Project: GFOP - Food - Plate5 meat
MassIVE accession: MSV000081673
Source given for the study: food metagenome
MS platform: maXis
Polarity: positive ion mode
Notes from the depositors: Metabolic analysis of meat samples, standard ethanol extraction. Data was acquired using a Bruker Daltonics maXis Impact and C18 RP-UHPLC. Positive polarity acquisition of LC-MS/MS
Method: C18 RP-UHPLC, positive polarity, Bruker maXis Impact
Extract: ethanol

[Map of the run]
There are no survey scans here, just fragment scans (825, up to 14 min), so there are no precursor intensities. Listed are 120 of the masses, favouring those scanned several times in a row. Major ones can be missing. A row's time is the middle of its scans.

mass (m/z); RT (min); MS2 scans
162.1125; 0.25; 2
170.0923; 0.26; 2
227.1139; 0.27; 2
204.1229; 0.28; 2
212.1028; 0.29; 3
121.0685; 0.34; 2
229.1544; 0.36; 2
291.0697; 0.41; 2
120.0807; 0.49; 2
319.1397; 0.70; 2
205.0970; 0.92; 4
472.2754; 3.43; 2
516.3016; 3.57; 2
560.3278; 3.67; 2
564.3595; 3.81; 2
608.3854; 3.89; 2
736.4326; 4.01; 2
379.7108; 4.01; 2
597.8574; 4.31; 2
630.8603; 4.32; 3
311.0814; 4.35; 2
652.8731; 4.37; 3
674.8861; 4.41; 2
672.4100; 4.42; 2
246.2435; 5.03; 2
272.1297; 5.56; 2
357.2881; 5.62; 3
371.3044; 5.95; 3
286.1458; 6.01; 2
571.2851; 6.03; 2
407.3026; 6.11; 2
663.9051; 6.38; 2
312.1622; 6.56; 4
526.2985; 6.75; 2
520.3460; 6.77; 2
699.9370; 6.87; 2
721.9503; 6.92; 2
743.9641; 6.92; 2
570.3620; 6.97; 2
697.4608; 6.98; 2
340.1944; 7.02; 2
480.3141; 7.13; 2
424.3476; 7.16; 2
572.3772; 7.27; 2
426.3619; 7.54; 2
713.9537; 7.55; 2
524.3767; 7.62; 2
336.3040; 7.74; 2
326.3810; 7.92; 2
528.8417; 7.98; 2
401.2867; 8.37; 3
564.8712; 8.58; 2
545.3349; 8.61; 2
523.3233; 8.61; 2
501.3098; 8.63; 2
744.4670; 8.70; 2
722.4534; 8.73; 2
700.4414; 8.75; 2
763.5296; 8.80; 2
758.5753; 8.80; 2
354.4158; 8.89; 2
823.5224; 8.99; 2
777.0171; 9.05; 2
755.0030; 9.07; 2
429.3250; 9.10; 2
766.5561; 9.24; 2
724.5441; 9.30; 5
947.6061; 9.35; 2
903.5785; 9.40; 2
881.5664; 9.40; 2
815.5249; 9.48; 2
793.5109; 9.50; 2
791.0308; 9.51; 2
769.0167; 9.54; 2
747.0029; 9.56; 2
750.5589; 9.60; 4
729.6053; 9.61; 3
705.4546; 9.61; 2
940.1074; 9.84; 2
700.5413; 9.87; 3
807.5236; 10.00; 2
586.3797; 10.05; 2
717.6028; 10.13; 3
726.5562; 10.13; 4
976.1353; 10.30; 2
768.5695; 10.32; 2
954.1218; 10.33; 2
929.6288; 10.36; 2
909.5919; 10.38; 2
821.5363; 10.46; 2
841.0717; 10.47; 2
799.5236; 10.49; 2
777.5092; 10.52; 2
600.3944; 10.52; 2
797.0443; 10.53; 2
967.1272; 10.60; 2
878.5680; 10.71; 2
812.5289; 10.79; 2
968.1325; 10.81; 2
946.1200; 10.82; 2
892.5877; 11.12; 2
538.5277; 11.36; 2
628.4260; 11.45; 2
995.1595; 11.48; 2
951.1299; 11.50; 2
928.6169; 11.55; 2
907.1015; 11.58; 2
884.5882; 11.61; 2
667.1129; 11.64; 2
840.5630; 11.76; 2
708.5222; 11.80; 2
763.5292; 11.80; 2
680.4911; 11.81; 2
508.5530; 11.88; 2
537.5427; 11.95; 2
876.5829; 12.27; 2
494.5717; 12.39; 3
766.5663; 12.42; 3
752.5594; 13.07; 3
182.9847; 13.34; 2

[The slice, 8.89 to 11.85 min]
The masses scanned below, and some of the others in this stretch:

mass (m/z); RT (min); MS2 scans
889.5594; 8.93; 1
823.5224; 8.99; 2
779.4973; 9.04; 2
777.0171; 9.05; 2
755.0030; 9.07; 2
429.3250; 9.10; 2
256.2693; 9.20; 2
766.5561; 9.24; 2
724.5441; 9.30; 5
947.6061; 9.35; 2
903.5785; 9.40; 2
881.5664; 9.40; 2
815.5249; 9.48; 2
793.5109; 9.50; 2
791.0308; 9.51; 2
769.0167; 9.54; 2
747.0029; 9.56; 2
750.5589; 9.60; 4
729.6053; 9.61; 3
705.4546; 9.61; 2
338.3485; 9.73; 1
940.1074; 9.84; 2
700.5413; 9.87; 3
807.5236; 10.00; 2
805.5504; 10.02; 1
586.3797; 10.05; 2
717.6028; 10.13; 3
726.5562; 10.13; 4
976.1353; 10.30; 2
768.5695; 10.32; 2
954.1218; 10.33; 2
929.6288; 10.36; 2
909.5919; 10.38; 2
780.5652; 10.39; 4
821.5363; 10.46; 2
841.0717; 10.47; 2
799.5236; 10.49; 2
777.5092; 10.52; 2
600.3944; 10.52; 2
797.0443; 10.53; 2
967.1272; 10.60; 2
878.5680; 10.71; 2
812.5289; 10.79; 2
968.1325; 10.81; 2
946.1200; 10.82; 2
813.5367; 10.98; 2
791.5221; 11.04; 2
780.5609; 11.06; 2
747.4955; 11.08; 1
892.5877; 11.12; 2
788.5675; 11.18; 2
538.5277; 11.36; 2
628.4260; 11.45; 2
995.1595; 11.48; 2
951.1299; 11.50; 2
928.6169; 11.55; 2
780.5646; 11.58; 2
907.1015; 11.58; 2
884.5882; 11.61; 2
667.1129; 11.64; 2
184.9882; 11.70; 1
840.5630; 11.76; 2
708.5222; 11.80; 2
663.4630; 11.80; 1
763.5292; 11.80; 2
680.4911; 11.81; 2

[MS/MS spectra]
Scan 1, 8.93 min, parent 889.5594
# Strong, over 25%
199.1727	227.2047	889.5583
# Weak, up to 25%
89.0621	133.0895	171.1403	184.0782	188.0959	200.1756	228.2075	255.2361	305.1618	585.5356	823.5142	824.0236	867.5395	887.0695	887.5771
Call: Tentative composition C47H84O13P+. The selected precursor is its M+2 isotope peak.

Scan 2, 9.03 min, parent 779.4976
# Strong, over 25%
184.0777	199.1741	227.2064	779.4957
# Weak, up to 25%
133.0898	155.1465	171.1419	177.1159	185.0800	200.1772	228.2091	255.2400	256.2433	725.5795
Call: Ion formula C42H77KO8P+; adduct and structure open. This ion alone may not settle the call.

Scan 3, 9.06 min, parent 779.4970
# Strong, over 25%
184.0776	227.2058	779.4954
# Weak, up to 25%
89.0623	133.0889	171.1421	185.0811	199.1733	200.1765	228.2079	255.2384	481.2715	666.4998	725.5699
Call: Ion formula C42H77KO8P+; adduct and structure open. This ion alone may not settle the call.

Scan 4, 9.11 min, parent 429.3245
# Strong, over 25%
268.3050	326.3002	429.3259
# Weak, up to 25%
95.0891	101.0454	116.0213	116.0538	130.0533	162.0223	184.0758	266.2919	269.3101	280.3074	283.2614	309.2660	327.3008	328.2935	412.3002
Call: Candidate ion formulas, none certain: C25H41N4O2+ 0.25.

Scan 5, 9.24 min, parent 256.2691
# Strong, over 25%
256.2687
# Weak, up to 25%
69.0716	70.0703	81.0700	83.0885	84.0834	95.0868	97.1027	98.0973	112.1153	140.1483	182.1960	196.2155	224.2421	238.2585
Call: Losses from the precursor: H2O to 238.2585, CH4O to 224.2421.

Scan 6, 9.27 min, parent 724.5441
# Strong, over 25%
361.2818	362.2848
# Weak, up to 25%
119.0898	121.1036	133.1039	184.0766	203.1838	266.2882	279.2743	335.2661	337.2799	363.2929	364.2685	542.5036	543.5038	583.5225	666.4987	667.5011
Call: Losses from the precursor: C2H8NO4P to 583.5225.

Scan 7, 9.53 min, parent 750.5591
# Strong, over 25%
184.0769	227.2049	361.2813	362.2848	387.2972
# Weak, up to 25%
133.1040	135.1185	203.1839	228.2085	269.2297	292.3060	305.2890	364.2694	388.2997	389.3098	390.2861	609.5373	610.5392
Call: Losses from the precursor: C2H8NO4P to 609.5373. Fragments with one fitting formula: 135.1185 C10H15+.

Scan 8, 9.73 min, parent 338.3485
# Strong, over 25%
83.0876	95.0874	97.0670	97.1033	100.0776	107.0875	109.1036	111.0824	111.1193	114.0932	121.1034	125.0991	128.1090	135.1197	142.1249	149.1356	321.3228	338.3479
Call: Losses from the precursor: NH3 to 321.3228.

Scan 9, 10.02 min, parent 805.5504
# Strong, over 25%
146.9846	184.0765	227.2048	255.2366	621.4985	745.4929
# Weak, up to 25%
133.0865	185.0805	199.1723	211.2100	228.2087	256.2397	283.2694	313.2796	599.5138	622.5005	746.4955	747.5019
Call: Tentative composition C45H78N2O8P+.
Assigned peaks: 146.9846 C4H4O4P+ | 184.0765 C12H10NO+ | 745.4929 C42H70N2O7P+

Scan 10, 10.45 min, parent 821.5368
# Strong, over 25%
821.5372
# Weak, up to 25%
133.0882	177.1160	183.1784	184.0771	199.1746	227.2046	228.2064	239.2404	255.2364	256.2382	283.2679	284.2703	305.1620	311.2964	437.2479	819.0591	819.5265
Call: Tentative composition C44H79NaO10P+. This ion alone may not settle the call.

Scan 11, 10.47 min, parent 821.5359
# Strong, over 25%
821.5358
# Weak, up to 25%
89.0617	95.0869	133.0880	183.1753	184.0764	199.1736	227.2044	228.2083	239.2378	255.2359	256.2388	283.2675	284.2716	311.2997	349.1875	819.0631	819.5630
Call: Tentative composition C44H79NaO10P+. This ion alone may not settle the call.

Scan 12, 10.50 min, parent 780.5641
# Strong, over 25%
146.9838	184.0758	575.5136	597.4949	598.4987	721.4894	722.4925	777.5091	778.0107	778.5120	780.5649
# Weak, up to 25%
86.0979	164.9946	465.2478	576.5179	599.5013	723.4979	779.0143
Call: Losses from the precursor: C3H9N to 721.4894. Fragments with one fitting formula: 86.0979 C5H12N+.

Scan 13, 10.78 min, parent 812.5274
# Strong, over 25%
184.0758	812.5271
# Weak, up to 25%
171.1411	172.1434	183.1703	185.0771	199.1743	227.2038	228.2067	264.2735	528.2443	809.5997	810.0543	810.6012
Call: Tentative composition C45H76NNaO8P+. This ion alone may not settle the call.

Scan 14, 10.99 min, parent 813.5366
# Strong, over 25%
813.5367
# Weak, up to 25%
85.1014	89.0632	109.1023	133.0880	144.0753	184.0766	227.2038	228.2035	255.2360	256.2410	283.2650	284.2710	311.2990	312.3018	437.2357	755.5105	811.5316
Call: Fragments with one fitting formula: 144.0753 C5H10N3O2+, 109.1023 C8H13+, 85.1014 C6H13+.

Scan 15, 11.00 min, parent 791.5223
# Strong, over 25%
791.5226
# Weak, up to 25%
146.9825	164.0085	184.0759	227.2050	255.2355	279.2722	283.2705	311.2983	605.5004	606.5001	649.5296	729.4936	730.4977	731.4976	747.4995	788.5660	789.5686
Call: Losses from the precursor: C2H4O2 to 731.4976.

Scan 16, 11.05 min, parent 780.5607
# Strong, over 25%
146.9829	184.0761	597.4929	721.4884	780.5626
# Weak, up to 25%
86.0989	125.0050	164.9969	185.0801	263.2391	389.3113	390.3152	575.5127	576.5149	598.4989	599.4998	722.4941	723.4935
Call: Tentatively the lipid PC 36:5 (C44H78NO8P, [M+H]+).
Assigned peaks: 146.9829 C4H4O4P+ | 184.0761 C12H10NO+ | 597.4929 C39H65O4+ | 780.5626 precursor

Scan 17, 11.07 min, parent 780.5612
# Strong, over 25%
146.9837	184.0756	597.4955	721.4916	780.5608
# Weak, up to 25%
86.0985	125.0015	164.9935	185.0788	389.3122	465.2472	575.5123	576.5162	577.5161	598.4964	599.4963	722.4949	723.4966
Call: Tentatively the lipid PC 36:5 (C44H78NO8P, [M+H]+).
Assigned peaks: 146.9837 C4H4O4P+ | 164.9935 C4H6O5P+ | 184.0756 C12H10NO+ | 780.5608 precursor

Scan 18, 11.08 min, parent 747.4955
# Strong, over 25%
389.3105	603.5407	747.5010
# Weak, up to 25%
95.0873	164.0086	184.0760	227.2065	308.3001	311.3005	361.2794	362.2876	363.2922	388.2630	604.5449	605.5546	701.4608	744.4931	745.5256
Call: Tentative composition C43H72O8P+. This ion alone may not settle the call.

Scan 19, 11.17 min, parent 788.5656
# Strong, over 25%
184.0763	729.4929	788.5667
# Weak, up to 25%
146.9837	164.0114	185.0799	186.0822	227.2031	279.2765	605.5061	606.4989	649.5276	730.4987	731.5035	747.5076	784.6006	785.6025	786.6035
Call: Tentative composition C44H80NNaO7P+. Likely class: Glycerophospholipids.
Assigned peaks: 146.9837 C4H4O4P+ | 184.0763 C12H10NO+ | 788.5667 precursor

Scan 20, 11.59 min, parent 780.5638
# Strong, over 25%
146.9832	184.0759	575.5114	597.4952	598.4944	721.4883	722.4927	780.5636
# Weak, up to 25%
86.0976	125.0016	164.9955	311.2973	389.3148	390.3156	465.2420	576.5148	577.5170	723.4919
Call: Losses from the precursor: C3H9N to 721.4883. Fragments with one fitting formula: 86.0976 C5H12N+.

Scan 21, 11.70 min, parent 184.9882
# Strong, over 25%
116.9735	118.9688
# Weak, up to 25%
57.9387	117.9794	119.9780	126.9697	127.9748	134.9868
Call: Reads as inorganic or metal-containing ion.

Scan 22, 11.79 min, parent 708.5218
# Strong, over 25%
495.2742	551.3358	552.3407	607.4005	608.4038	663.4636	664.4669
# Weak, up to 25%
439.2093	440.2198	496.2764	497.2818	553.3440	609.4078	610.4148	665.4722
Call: Losses from the precursor: C2H7N to 663.4636. Candidate ion formulas, none certain: C44H70NO6+ 0.13; C37H75NO9P+ 0.11.

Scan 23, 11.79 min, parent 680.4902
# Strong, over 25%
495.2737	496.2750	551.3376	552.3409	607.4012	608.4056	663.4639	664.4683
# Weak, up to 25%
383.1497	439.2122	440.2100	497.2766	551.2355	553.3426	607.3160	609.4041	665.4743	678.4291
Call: Losses from the precursor: NH3 to 663.4639. Candidate ion formulas, none certain: C42H66NO6+ 0.54. Top candidate: [M+NH4]+ of C42H62O6. Under C42H66NO6+: fragments: 663.4639 C42H63O6+, 607.4012 C38H55O6+, 551.3376 C34H47O6+, 495.2737 C30H39O6+, 440.2100 C25H30NO6+, 439.2122 C26H31O6+.

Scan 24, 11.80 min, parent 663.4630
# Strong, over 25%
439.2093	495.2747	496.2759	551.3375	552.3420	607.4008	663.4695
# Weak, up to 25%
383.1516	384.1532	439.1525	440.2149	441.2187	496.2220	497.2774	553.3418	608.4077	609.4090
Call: Losses from the precursor: C4H8 to 607.4008. Candidate ion formulas, none certain: C35H68O9P+ 0.13.

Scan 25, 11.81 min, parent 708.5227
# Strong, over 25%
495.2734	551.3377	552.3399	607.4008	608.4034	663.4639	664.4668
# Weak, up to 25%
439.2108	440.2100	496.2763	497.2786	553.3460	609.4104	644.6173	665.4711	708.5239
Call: Losses from the precursor: C2H7N to 663.4639. Candidate ion formulas, none certain: C37H75NO9P+ 0.09.

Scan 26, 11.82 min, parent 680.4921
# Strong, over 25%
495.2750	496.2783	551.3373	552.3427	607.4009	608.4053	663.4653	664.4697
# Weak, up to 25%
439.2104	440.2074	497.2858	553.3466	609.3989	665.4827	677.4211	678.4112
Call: Losses from the precursor: NH3 to 663.4653. Candidate ion formulas, none certain: C42H66NO6+ 0.23.

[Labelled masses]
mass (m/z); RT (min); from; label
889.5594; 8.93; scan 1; perhaps an isotope peak of C47H84O13P+, in a PEG-type series, so probably a contaminant
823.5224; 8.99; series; probably a PEG-type polymer or detergent, in a series with steps of C2H4O
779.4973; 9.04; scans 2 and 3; probably C42H77KO8P+, in a PEG-type series, so probably a contaminant
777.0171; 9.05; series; probably a PEG-type polymer or detergent, in a series with steps of C2H4O
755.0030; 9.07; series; probably a PEG-type polymer or detergent, in a series with steps of C2H4O
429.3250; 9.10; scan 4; unknown
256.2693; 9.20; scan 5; unknown
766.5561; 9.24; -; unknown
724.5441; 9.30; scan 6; unknown
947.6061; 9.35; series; probably a PEG-type polymer or detergent, in a series with steps of C2H4O
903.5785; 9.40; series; probably a PEG-type polymer or detergent, in a series with steps of C2H4O
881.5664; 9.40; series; probably a PEG-type polymer or detergent, in a series with steps of C2H4O
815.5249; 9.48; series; probably a PEG-type polymer or detergent, in a series with steps of C2H4O
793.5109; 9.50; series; probably a PEG-type polymer or detergent, in a series with steps of C2H4O
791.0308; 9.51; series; probably a PEG-type polymer or detergent, in a series with steps of C2H4O
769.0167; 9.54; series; probably a PEG-type polymer or detergent, in a series with steps of C2H4O
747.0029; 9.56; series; probably a PEG-type polymer or detergent, in a series with steps of C2H4O
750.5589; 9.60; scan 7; unknown
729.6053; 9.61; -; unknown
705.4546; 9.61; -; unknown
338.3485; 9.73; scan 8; unknown
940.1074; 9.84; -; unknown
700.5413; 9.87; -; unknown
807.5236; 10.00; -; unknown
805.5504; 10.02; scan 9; tentatively C45H78N2O8P+
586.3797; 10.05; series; probably a PEG-type polymer or detergent, in a series with steps of C2H4O
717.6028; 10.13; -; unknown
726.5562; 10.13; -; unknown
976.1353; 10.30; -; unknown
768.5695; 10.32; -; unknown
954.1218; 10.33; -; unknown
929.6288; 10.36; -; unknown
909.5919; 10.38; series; probably a PEG-type polymer or detergent, in a series with steps of C2H4O
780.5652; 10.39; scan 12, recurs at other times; unknown (perhaps background, or a peak's tail)
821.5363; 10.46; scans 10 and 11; tentatively C44H79NaO10P+, in a PEG-type series, so probably a contaminant
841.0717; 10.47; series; probably a PEG-type polymer or detergent, in a series with steps of C2H4O
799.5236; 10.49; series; probably a PEG-type polymer or detergent, in a series with steps of C2H4O
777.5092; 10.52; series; probably a PEG-type polymer or detergent, in a series with steps of C2H4O
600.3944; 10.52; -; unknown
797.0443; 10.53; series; probably a PEG-type polymer or detergent, in a series with steps of C2H4O
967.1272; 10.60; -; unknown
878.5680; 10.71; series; probably a PEG-type polymer or detergent, in a series with steps of C2H4O
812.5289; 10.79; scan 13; tentatively C45H76NNaO8P+, in a PEG-type series, so probably a contaminant
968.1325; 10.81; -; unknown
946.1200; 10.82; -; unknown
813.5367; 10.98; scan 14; unknown
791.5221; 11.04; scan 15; unknown
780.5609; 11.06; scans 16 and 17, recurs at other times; tentatively PC 36:5, C44H78NO8P [M+H]+ (perhaps background, or a peak's tail)
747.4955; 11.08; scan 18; tentatively C43H72O8P+
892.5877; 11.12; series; probably a PEG-type polymer or detergent, in a series with steps of C2H4O
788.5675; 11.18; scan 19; tentatively C44H80NNaO7P+
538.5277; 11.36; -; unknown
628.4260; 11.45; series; probably a PEG-type polymer or detergent, in a series with steps of C2H4O
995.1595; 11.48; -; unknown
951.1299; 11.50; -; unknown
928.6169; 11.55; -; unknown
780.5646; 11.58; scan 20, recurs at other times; unknown (perhaps background, or a peak's tail)
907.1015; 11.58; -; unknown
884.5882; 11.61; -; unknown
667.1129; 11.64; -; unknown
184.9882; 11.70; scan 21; probably an inorganic or metal-containing ion
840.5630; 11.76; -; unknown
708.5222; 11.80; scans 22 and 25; unknown
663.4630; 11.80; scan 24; unknown
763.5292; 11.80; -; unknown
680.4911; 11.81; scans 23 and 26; unknown